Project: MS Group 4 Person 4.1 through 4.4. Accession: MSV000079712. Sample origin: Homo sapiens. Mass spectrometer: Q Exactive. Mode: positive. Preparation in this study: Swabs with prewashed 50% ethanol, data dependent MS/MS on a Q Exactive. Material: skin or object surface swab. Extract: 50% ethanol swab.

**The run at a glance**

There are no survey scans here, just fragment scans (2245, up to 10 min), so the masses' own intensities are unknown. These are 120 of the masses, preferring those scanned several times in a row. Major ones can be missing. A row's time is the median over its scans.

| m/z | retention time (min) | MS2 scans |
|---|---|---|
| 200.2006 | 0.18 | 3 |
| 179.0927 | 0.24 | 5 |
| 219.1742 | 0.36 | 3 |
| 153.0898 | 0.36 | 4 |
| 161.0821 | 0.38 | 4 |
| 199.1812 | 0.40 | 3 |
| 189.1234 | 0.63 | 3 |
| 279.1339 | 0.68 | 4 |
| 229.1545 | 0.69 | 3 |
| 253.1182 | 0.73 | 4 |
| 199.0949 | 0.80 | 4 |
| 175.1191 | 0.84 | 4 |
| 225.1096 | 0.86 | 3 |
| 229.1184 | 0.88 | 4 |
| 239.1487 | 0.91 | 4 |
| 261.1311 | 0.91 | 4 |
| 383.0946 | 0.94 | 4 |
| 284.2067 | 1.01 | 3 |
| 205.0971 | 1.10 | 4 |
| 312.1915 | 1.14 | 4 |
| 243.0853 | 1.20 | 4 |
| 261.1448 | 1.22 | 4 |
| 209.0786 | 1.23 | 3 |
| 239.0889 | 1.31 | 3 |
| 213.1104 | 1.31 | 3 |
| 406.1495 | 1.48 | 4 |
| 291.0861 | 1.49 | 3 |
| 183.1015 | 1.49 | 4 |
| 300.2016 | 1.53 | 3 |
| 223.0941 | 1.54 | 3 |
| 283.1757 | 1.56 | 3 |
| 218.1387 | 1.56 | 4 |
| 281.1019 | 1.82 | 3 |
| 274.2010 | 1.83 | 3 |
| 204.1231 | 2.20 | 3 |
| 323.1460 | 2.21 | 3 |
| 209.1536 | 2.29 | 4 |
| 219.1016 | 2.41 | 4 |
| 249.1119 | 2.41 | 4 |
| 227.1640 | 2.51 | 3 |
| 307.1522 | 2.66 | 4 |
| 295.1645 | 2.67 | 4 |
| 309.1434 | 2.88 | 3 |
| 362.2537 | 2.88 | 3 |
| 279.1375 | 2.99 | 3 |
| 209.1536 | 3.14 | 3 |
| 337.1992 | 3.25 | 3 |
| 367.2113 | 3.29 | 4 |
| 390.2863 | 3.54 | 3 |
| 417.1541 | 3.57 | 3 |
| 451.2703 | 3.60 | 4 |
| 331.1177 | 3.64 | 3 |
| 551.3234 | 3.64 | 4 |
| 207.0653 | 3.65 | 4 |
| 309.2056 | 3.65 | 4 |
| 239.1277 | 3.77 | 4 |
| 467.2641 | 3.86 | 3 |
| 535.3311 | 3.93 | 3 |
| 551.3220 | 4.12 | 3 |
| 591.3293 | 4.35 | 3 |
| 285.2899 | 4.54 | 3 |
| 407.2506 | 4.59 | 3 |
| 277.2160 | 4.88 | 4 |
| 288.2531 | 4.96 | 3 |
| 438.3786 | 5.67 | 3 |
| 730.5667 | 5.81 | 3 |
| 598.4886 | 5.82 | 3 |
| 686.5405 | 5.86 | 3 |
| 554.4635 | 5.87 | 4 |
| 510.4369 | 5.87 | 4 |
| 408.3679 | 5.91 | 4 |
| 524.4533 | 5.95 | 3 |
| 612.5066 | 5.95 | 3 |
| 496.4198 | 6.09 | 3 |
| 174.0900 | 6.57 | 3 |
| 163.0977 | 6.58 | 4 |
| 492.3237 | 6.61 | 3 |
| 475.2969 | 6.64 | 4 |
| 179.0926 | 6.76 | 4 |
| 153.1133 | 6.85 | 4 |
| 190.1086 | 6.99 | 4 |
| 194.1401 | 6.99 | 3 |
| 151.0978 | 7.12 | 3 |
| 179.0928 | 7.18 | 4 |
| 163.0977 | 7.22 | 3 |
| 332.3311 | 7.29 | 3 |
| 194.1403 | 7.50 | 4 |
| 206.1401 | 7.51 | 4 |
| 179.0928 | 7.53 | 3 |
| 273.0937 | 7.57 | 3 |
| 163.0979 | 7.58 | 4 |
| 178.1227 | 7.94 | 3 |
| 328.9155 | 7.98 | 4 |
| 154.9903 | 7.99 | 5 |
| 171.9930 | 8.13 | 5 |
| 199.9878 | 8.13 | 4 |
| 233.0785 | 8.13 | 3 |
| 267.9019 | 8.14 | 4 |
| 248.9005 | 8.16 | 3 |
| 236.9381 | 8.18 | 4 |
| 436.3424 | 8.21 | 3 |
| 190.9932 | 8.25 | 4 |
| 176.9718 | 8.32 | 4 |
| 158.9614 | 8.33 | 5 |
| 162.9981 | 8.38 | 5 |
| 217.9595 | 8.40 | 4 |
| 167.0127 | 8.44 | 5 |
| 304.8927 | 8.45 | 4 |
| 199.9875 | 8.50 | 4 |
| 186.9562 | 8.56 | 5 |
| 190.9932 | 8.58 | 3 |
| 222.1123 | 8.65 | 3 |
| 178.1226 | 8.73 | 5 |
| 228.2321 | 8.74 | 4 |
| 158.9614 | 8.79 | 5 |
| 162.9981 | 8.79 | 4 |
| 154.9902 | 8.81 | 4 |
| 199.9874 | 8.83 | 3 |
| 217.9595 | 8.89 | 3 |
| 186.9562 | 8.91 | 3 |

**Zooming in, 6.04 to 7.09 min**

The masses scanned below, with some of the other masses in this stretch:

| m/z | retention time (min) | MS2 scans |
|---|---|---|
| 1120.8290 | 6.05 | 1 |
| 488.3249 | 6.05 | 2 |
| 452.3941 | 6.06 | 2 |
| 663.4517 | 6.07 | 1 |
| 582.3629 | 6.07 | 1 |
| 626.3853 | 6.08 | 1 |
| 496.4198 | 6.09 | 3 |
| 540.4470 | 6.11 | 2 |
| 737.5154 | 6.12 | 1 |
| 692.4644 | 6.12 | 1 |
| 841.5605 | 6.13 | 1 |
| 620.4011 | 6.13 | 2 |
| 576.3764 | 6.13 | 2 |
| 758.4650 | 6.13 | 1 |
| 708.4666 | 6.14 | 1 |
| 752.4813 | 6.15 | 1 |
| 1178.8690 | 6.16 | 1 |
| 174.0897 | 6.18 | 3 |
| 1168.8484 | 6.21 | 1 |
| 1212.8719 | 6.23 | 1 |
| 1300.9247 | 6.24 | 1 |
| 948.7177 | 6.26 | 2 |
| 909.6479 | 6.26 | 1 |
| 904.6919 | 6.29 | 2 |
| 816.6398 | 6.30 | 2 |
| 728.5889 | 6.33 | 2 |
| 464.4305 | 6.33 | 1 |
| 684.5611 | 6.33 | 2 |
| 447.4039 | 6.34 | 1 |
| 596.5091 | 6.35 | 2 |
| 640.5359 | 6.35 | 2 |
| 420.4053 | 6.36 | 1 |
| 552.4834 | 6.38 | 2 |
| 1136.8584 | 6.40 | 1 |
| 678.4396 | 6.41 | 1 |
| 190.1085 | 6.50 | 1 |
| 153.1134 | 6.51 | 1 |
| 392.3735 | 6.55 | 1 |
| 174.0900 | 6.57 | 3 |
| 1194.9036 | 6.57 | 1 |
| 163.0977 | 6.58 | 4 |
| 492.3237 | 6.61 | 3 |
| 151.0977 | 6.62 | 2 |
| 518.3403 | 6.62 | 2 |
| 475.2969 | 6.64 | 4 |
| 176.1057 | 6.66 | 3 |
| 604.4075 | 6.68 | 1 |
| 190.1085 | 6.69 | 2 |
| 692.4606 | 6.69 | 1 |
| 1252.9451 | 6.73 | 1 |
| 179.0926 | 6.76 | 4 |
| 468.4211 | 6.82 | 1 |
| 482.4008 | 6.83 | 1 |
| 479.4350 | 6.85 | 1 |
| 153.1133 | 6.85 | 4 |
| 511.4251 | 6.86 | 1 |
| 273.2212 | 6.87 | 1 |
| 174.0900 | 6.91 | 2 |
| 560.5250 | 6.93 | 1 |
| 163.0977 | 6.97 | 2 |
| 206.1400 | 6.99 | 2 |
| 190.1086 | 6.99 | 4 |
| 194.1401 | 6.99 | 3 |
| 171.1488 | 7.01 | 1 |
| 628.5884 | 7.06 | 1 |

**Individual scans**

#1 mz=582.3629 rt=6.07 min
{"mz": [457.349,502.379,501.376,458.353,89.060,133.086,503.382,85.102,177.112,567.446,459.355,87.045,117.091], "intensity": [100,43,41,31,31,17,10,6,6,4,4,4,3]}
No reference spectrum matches. No formula scored well. Low-mass fragments fit 133.086 C6H13O3+, 89.060 C4H9O2+, 85.102 C6H13+.

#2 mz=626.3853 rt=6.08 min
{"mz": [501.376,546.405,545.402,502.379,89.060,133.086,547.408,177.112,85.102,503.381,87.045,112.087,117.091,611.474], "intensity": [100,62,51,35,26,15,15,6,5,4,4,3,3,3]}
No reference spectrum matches. No formula scored well. Low-mass fragments fit 133.086 C6H13O3+, 89.060 C4H9O2+, 85.102 C6H13+.

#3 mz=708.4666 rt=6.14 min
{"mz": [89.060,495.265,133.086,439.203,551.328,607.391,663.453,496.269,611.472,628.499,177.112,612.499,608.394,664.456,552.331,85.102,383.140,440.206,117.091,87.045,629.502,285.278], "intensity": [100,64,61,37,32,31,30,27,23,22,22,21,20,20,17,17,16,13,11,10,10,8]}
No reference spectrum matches. No formula scored well. Losses from the precursor: HPO3 to 628.499. Low-mass fragments fit 133.086 C6H13O3+, 117.091 C6H13O2+, 89.060 C4H9O2+, 87.045 C4H7O2+, 85.102 C6H13+.

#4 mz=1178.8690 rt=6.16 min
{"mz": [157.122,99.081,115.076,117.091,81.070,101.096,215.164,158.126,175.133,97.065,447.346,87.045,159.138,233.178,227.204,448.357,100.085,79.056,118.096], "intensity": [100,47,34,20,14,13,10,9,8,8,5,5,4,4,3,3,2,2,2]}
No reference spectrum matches. No formula scored well. Low-mass fragments fit 117.091 C6H13O2+, 115.076 C6H11O2+, 101.096 C6H13O+, 99.081 C6H11O+, 97.065 C6H9O+, 81.070 C6H9+.

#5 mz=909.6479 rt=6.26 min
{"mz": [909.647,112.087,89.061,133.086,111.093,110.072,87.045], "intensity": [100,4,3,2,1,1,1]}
Tentative composition C46H94NaO15+. Another ion of the same compound would help confirm this.

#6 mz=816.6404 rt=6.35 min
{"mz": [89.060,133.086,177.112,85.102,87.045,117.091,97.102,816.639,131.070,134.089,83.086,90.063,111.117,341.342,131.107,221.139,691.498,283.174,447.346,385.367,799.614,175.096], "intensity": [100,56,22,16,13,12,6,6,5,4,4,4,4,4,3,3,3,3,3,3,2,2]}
Likely formula C42H86O13 ([M+NH4]+, ion C42H90NO13+). Estimated probability 0.97. Likely class: Organooxygen compounds.
Annotated peaks: 83.086 C6H11+ | 85.102 C6H13+ | 87.045 C4H7O2+ | 89.060 C4H9O2+ | 97.102 C7H13+ | 111.117 C8H15+ | 117.091 C6H13O2+ | 131.070 C6H11O3+ | 133.086 C6H13O3+ | 177.112 C8H17O4+ | 816.639 C42H90NO13+ (precursor)

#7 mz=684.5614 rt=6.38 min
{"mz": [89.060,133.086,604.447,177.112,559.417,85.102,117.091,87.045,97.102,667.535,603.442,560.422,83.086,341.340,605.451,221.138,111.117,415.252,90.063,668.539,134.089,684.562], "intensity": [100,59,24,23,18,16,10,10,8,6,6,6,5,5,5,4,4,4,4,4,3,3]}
Level 3: related to the [M+NH4]+ ion of Polidocanol, CCCCCCCCCCCCOCCOCCOCCOCCOCCOCCOCCOCCOCCO, with +C6H12 (+84.0939 Da). Formula C36H74O10, [M+NH4]+. Treat the relationship as a lead only.
Annotated peaks: 83.086 C6H11+ | 85.102 C6H13+ | 87.045 C4H7O2+ | 97.102 C7H13+ | 111.117 C8H15+ | 117.091 C6H13O2+ | 341.340 C22H45O2+ | 667.535 C36H75O10+ (loss of NH3) | 684.562 C36H78NO10+ (precursor)

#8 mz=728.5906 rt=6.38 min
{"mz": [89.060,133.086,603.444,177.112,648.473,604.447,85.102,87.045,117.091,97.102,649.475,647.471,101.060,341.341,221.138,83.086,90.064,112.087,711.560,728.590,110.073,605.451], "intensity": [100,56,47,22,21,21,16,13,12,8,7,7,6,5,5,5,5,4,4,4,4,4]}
Likely formula C38H78O11 ([M+NH4]+, ion C38H82NO11+). Estimated probability 0.95. Likely class: Organooxygen compounds.
Annotated peaks: 83.086 C6H11+ | 85.102 C6H13+ | 87.045 C4H7O2+ | 97.102 C7H13+ | 101.060 C5H9O2+ | 117.091 C6H13O2+ | 341.341 C22H45O2+ | 711.560 C38H79O11+ (loss of NH3) | 728.590 C38H82NO11+ (precursor)
Candidates for C38H78O11 [M+NH4]+, with the chance of each: CCCCCCCCCCCCCCCCCCOCCOCCOCCOCCOCCOCCOCCOCCOCCOCCO (52%) | none of these (48%)

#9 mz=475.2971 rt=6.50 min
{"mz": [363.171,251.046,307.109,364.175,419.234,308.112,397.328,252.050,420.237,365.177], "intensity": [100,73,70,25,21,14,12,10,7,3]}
Likely formula C28H43O4P ([M+H]+, ion C28H44O4P+). Estimated probability 0.90. Likely class: Organic phosphoric acids and derivatives.
Annotated peaks: 251.046 C12H12O4P+ | 307.109 C16H20O4P+ | 363.171 C20H28O4P+ | 419.234 C24H36O4P+ (loss of C4H8)

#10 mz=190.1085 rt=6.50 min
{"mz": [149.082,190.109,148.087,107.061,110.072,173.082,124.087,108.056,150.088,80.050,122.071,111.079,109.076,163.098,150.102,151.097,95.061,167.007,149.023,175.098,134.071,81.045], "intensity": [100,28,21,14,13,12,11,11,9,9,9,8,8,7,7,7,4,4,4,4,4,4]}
Ion formula C9H12N5+; adduct and structure open. Estimated probability 0.97.
Annotated peaks: 80.050 C5H6N+ | 95.061 C5H7N2+ (loss of C4H5N3) | 107.061 C6H7N2+ (loss of C3H5N3) | 108.056 C5H6N3+ (loss of C4H6N2) | 109.076 C6H9N2+ (loss of C3H3N3) | 110.072 C5H8N3+ (loss of C4H4N2) | 122.071 C6H8N3+ (loss of C3H4N2) | 124.087 C6H10N3+ (loss of C3H2N2) | 148.087 C8H10N3+ (loss of CH2N2) | 149.082 C7H9N4+ (loss of C2H3N) | 150.102 C8H12N3+ (loss of CN2) | 151.097 C7H11N4+ (loss of C2HN) | 163.098 C8H11N4+ (loss of HCN) | 173.082 C9H9N4+ (loss of NH3) | 190.109 C9H12N5+ (precursor)

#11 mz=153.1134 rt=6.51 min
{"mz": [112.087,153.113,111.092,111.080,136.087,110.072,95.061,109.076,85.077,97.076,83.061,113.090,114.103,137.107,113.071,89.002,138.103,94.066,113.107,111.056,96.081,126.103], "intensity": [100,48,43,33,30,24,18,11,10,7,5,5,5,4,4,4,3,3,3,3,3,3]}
Ion formula C7H13N4+; adduct and structure open. Estimated probability 1.00.
Annotated peaks: 83.061 C4H7N2+ (loss of C3H6N2) | 85.077 C4H9N2+ (loss of C3H4N2) | 95.061 C5H7N2+ (loss of C2H6N2) | 97.076 C5H9N2+ (loss of C2H4N2) | 109.076 C6H9N2+ (loss of CH4N2) | 110.072 C5H8N3+ (loss of C2H5N) | 111.092 C6H11N2+ (loss of CH2N2) | 112.087 C5H10N3+ (loss of C2H3N) | 114.103 C5H12N3+ (loss of C2HN) | 136.087 C7H10N3+ (loss of NH3) | 153.113 C7H13N4+ (precursor)

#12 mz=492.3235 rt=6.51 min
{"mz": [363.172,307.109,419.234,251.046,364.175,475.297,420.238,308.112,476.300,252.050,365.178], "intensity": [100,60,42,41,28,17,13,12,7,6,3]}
Comes out with scan 9, and the two masses fit one molecule, C28H43O4P, as [M+H]+ there and [M+NH4]+ here. [M+NH4]+ of C28H43O4P; best candidate, uncertain: bis(2,4-ditert-butylphenyl) hydrogen phosphate, CC(C)(C)c1ccc(OP(=O)(O)Oc2ccc(C(C)(C)C)cc2C(C)(C)C)c(C(C)(C)C)c1. Estimated probability 0.64. Likely class: Organic phosphoric acids and derivatives.
Annotated peaks: 251.046 C12H12O4P+ | 307.109 C16H20O4P+ | 363.172 C20H28O4P+ | 419.234 C24H36O4P+ (loss of C4H11N) | 475.297 C28H44O4P+ (loss of NH3)
Candidates for C28H43O4P [M+NH4]+, with the chance of each: bis(2,4-ditert-butylphenyl) hydrogen phosphate, CC(C)(C)c1ccc(OP(=O)(O)Oc2ccc(C(C)(C)C)cc2C(C)(C)C)c(C(C)(C)C)c1 (64%) | bis(2,6-ditert-butylphenyl) hydrogen phosphate, CC(C)(C)c1cccc(C(C)(C)C)c1OP(=O)(O)Oc1c(C(C)(C)C)cccc1C(C)(C)C (4%) | bis(3,5-ditert-butylphenyl) hydrogen phosphate, CC(C)(C)c1cc(OP(=O)(O)Oc2cc(C(C)(C)C)cc(C(C)(C)C)c2)cc(C(C)(C)C)c1 (3%) | none of these (29%)

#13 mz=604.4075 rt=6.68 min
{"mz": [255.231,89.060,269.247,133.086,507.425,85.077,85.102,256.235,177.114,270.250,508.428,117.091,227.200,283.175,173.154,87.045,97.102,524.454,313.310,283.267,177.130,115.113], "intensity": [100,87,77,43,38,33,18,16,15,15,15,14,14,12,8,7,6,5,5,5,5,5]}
[M+NH4]+ of C28H58O10S; a weak lead is CCCCCCCCCCCCCCCCOCCOCCOCCOCCOCCOCCOS(=O)(=O)O or something close to it. Estimated probability 0.62. Likely class: Organic sulfuric acids and derivatives. This scan alone may not settle the call.
Annotated peaks: 85.102 C6H13+ | 87.045 C4H7O2+ | 89.060 C4H9O2+ | 97.102 C7H13+ | 117.091 C6H13O2+ | 133.086 C6H13O3+ | 173.154 C10H21O2+ | 177.114 C11H15NO+• | 227.200 C14H27O2+ | 255.231 C16H31O2+ | 269.247 C17H33O2+ | 283.175 C12H27O7+ | 313.310 C20H41O2+ | 507.425 C28H59O7+ (loss of H3NO3S)

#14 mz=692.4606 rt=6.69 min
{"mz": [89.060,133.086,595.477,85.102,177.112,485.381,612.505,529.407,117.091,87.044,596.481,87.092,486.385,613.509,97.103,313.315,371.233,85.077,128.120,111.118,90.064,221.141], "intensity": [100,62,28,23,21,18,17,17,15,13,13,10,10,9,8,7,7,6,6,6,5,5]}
Tentative composition C35H66NO12+. The call may need more than this one scan. Estimated probability 0.64.
Annotated peaks: 85.102 C6H13+ | 87.044 C4H7O2+ | 89.060 C4H9O2+ | 117.091 C6H13O2+ | 133.086 C6H13O3+ | 177.112 C8H17O4+
Candidates for C35H62O12 [M+NH4]+, with the chance of each: CCCCCCCCc1ccc(OCCOCCOCCOCCOCCOCCOCCOCCOCCOCCC(=O)O)cc1 (10%) | CCCCCCCCc1ccc(OCCOCCOCCOCCOCCOCCOCCOCCOCCOCC(=O)OC)cc1 (3%) | none of these (87%)

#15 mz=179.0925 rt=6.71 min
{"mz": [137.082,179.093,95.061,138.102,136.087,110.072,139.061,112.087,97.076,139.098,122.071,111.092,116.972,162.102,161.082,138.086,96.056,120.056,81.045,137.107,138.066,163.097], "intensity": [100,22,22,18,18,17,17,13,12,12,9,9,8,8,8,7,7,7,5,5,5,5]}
Likely formula C8H10N4O ([M+H]+, ion C8H11N4O+). Estimated probability 0.83.
Annotated peaks: 81.045 C4H5N2+ (loss of C4H6N2O) | 95.061 C5H7N2+ (loss of C3H4N2O) | 96.056 C4H6N3+ (loss of C4H5NO) | 97.076 C5H9N2+ (loss of C3H2N2O) | 110.072 C5H8N3+ (loss of C3H3NO) | 111.092 C6H11N2+ (loss of C2N2O) | 112.087 C5H10N3+ (loss of C3HNO) | 120.056 C6H6N3+ (loss of C2H5NO) | 122.071 C6H8N3+ (loss of C2H3NO) | 136.087 C7H10N3+ (loss of HNCO) | 137.082 C6H9N4+ (loss of C2H2O) | 138.066 C6H8N3O+ (loss of C2H3N) | 139.061 C5H7N4O+ (loss of C3H4) | 161.082 C8H9N4+ (loss of H2O) | 179.093 C8H11N4O+ (precursor)

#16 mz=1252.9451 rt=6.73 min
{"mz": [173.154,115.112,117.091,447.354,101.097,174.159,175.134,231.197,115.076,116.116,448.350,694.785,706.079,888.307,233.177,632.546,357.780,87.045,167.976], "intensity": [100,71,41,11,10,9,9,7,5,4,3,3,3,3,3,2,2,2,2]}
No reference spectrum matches. No formula scored well. Low-mass fragments fit 117.091 C6H13O2+, 115.112 C7H15O+.

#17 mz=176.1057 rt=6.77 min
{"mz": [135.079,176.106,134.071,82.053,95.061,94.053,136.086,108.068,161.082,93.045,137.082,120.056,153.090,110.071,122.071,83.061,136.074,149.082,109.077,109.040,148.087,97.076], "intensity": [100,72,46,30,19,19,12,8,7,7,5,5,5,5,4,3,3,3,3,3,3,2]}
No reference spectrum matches. No formula scored well. Low-mass fragments fit 134.071 C7H8N3+, 120.056 C6H6N3+.

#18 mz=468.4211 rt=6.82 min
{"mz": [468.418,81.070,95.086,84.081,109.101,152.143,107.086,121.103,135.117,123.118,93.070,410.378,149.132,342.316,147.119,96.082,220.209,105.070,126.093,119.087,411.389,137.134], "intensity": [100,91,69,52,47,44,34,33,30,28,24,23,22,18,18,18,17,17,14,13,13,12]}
Likely formula C32H53NO ([M+H]+, ion C32H54NO+). Estimated probability 0.86. Likely class: Prenol lipids.
Annotated peaks: 81.070 C6H9+ | 84.081 C5H10N+ | 93.070 C7H9+ | 95.086 C7H11+ | 105.070 C8H9+ | 107.086 C8H11+ | 109.101 C8H13+ | 135.117 C10H15+ | 149.132 C11H17+ | 152.143 C10H18N+ | 342.316 C24H40N+ | 410.378 C29H48N+ (loss of C3H6O) | 468.418 C32H54NO+ (precursor)

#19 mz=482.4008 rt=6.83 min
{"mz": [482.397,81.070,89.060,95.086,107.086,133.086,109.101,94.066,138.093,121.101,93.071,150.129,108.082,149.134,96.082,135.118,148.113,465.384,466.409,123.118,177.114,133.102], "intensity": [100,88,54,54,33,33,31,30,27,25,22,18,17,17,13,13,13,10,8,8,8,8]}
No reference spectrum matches. No formula scored well. Low-mass fragments fit 133.102 C10H13+, 133.086 C6H13O3+, 121.101 C9H13+, 109.101 C8H13+, 107.086 C8H11+, 95.086 C7H11+, 89.060 C4H9O2+, 81.070 C6H9+.

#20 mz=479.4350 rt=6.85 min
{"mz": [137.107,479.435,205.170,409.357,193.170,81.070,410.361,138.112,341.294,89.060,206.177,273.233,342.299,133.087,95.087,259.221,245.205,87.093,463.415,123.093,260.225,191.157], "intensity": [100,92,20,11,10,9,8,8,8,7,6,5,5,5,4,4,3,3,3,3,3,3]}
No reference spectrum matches. Tentative formulas, best first: C33H55N2+, score 0.43. Low-mass fragments fit 137.107 C8H13N2+, 89.060 C4H9O2+, 81.070 C6H9+.

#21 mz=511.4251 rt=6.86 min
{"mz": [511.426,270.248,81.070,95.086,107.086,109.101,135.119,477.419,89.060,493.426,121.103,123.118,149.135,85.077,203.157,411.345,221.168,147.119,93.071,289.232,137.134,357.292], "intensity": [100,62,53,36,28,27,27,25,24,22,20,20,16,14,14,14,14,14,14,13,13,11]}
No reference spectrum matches. No formula scored well. Low-mass fragments fit 109.101 C8H13+, 107.086 C8H11+, 95.086 C7H11+, 89.060 C4H9O2+, 81.070 C6H9+.

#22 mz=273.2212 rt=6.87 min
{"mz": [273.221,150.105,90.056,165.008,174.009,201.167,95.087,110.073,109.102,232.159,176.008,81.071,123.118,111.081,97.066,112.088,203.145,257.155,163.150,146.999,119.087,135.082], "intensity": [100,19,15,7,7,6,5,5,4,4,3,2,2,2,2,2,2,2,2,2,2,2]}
Tentative composition C19H29O+. The call may need more than this one scan.

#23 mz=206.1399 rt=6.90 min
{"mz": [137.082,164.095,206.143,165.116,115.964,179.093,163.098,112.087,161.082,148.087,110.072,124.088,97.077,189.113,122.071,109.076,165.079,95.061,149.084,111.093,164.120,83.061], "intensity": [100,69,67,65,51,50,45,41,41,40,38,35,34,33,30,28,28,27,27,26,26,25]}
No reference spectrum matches. No formula scored well. Losses from the precursor: NH3 to 189.113, C2H7N to 161.082. Low-mass fragments fit 148.087 C8H10N3+, 137.082 C6H9N4+, 122.071 C6H8N3+, 109.076 C6H9N2+, 95.061 C5H7N2+, 83.061 C4H7N2+.

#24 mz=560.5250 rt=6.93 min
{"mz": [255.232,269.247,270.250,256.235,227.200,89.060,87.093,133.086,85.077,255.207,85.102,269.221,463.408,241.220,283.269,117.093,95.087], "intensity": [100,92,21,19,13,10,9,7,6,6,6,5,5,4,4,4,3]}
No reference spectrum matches. Tentative formulas, best first: C33H70NO5+, score 0.76. The first would be C33H66O5 as [M+NH4]+. Under C33H70NO5+: assigned product ions: 269.247 C17H33O2+, 255.232 C16H31O2+, 227.200 C14H27O2+, 85.102 C6H13+.

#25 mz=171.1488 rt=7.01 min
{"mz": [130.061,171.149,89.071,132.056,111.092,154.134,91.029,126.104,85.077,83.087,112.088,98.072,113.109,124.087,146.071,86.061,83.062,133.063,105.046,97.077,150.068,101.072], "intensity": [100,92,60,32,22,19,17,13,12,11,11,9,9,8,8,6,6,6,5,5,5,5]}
Tentative composition C9H19N2O+. The call may need more than this one scan.

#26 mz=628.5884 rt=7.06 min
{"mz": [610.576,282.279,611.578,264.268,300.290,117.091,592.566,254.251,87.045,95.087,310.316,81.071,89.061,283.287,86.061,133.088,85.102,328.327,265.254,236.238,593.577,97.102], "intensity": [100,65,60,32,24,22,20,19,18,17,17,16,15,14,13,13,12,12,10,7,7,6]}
Probably Cer 38:0;O4, C38H77NO5, as [M+H]+. Estimated probability 0.75.
Annotated peaks: 117.091 C6H13O2+ | 236.238 C16H30N+ | 264.268 C18H34N+ | 265.254 C18H33O+ | 282.279 C18H36NO+ | 300.290 C18H38NO2+ | 592.566 C38H74NO3+ (loss of 2 H2O) | 610.576 C38H76NO4+ (loss of H2O)

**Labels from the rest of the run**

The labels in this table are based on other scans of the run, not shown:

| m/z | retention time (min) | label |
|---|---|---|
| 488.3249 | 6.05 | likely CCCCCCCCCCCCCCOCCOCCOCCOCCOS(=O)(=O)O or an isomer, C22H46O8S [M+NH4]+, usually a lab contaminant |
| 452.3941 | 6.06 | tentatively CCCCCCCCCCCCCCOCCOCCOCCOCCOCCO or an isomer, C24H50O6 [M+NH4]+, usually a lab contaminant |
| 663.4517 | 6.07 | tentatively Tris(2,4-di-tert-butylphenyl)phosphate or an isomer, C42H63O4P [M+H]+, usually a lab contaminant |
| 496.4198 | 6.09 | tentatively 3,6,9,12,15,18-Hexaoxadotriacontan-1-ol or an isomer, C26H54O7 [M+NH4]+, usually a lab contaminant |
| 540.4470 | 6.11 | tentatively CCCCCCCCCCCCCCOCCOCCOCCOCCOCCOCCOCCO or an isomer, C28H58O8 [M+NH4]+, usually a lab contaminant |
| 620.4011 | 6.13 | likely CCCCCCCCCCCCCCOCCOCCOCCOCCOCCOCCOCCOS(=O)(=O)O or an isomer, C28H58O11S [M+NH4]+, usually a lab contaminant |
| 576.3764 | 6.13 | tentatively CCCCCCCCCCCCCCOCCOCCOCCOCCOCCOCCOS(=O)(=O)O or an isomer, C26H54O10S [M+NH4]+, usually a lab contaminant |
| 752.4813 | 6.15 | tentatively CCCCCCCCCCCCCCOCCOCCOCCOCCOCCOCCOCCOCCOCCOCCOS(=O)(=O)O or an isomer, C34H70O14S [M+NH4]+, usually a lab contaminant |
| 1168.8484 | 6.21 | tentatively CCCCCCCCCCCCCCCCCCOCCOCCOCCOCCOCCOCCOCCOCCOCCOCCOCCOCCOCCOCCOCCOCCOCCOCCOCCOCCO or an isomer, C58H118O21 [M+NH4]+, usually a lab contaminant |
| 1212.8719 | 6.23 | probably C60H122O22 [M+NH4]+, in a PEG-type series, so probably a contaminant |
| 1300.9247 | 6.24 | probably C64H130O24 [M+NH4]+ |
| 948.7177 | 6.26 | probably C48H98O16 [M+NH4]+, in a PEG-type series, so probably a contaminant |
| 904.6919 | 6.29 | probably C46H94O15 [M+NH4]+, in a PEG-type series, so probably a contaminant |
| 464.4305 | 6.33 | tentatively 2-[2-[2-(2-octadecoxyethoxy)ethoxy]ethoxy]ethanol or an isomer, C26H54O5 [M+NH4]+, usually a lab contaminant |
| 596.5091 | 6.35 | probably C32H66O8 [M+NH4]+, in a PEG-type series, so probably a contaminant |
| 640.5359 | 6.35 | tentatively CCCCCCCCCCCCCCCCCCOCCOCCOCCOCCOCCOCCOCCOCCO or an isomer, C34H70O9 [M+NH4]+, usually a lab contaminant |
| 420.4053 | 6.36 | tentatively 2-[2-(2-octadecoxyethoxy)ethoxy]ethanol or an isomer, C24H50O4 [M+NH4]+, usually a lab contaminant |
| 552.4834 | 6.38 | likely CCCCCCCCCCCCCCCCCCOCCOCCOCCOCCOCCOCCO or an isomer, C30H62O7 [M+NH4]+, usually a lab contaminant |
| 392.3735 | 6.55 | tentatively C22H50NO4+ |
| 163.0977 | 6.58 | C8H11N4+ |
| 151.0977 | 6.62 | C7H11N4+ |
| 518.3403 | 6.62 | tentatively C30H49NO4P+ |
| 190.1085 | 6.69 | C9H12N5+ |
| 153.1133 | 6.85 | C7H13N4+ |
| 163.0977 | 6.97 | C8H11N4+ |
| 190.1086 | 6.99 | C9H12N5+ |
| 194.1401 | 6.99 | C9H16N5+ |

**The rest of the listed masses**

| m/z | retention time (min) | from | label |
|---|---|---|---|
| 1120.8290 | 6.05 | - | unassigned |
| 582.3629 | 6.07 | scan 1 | unassigned |
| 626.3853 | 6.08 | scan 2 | unassigned |
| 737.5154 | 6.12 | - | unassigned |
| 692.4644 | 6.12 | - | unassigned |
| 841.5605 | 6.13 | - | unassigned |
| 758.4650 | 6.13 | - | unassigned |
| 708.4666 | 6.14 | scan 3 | unassigned |
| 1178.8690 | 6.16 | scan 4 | unassigned |
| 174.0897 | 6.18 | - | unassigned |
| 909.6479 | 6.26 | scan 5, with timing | probably [M+Na]+ of the molecule that gives 904.6919 (C46H94O15), in a PEG-type series, so probably a contaminant |
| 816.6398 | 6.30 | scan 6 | probably C42H86O13 [M+NH4]+, in a PEG-type series, so probably a contaminant |
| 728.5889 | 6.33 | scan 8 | probably C38H78O11 [M+NH4]+, in a PEG-type series, so probably a contaminant |
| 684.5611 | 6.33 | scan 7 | probably C36H74O10 [M+NH4]+, in a PEG-type series, so probably a contaminant |
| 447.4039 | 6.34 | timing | probably [M+H]+ of the molecule that gives 464.4305 (C26H54O5), usually a lab contaminant |
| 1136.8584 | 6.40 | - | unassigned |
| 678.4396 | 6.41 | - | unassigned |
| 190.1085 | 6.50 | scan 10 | C9H12N5+ |
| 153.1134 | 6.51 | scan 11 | C7H13N4+ |
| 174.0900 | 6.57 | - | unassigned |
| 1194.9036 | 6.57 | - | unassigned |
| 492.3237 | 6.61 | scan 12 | tentatively bis(2,4-ditert-butylphenyl) hydrogen phosphate, C28H43O4P [M+NH4]+, usually a lab contaminant |
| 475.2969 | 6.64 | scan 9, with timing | probably [M+H]+ of the molecule that gives 492.3237 (C28H43O4P), usually a lab contaminant |
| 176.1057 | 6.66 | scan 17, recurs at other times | unassigned (perhaps background, or a peak's tail) |
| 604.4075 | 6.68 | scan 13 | tentatively CCCCCCCCCCCCCCCCOCCOCCOCCOCCOCCOCCOS(=O)(=O)O or an isomer, C28H58O10S [M+NH4]+, usually a lab contaminant |
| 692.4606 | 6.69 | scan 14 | tentatively C35H66NO12+ |
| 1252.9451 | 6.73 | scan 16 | unassigned |
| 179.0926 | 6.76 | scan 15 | probably C8H10N4O [M+H]+ |
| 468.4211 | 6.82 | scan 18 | probably C32H53NO [M+H]+ |
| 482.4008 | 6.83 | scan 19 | unassigned |
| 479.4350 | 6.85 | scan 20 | unassigned |
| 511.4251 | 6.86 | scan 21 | unassigned |
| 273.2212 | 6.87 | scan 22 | tentatively C19H29O+ |
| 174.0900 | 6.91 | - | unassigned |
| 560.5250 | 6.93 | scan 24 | unassigned |
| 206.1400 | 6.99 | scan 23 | unassigned |
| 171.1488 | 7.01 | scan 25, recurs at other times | tentatively C9H19N2O+ (perhaps background, or a peak's tail) |
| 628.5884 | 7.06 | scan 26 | likely Cer 38:0;O4, C38H77NO5 [M+H]+ |

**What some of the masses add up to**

- At 6.29 min, 2 masses probably come from one molecule, C46H94O15, in a PEG-type series, so probably a contaminant: 904.6919 [M+NH4]+ and 909.6479 [M+Na]+.
- At 6.33 min, 2 masses probably come from one molecule, tentatively 2-[2-[2-(2-octadecoxyethoxy)ethoxy]ethoxy]ethanol or an isomer (C26H54O5), usually a lab contaminant: 464.4305 [M+NH4]+ and 447.4039 [M+H]+.
- At 6.61 min, 2 masses probably come from one molecule, tentatively bis(2,4-ditert-butylphenyl) hydrogen phosphate (C28H43O4P), usually a lab contaminant: 492.3237 [M+NH4]+ and 475.2969 [M+H]+.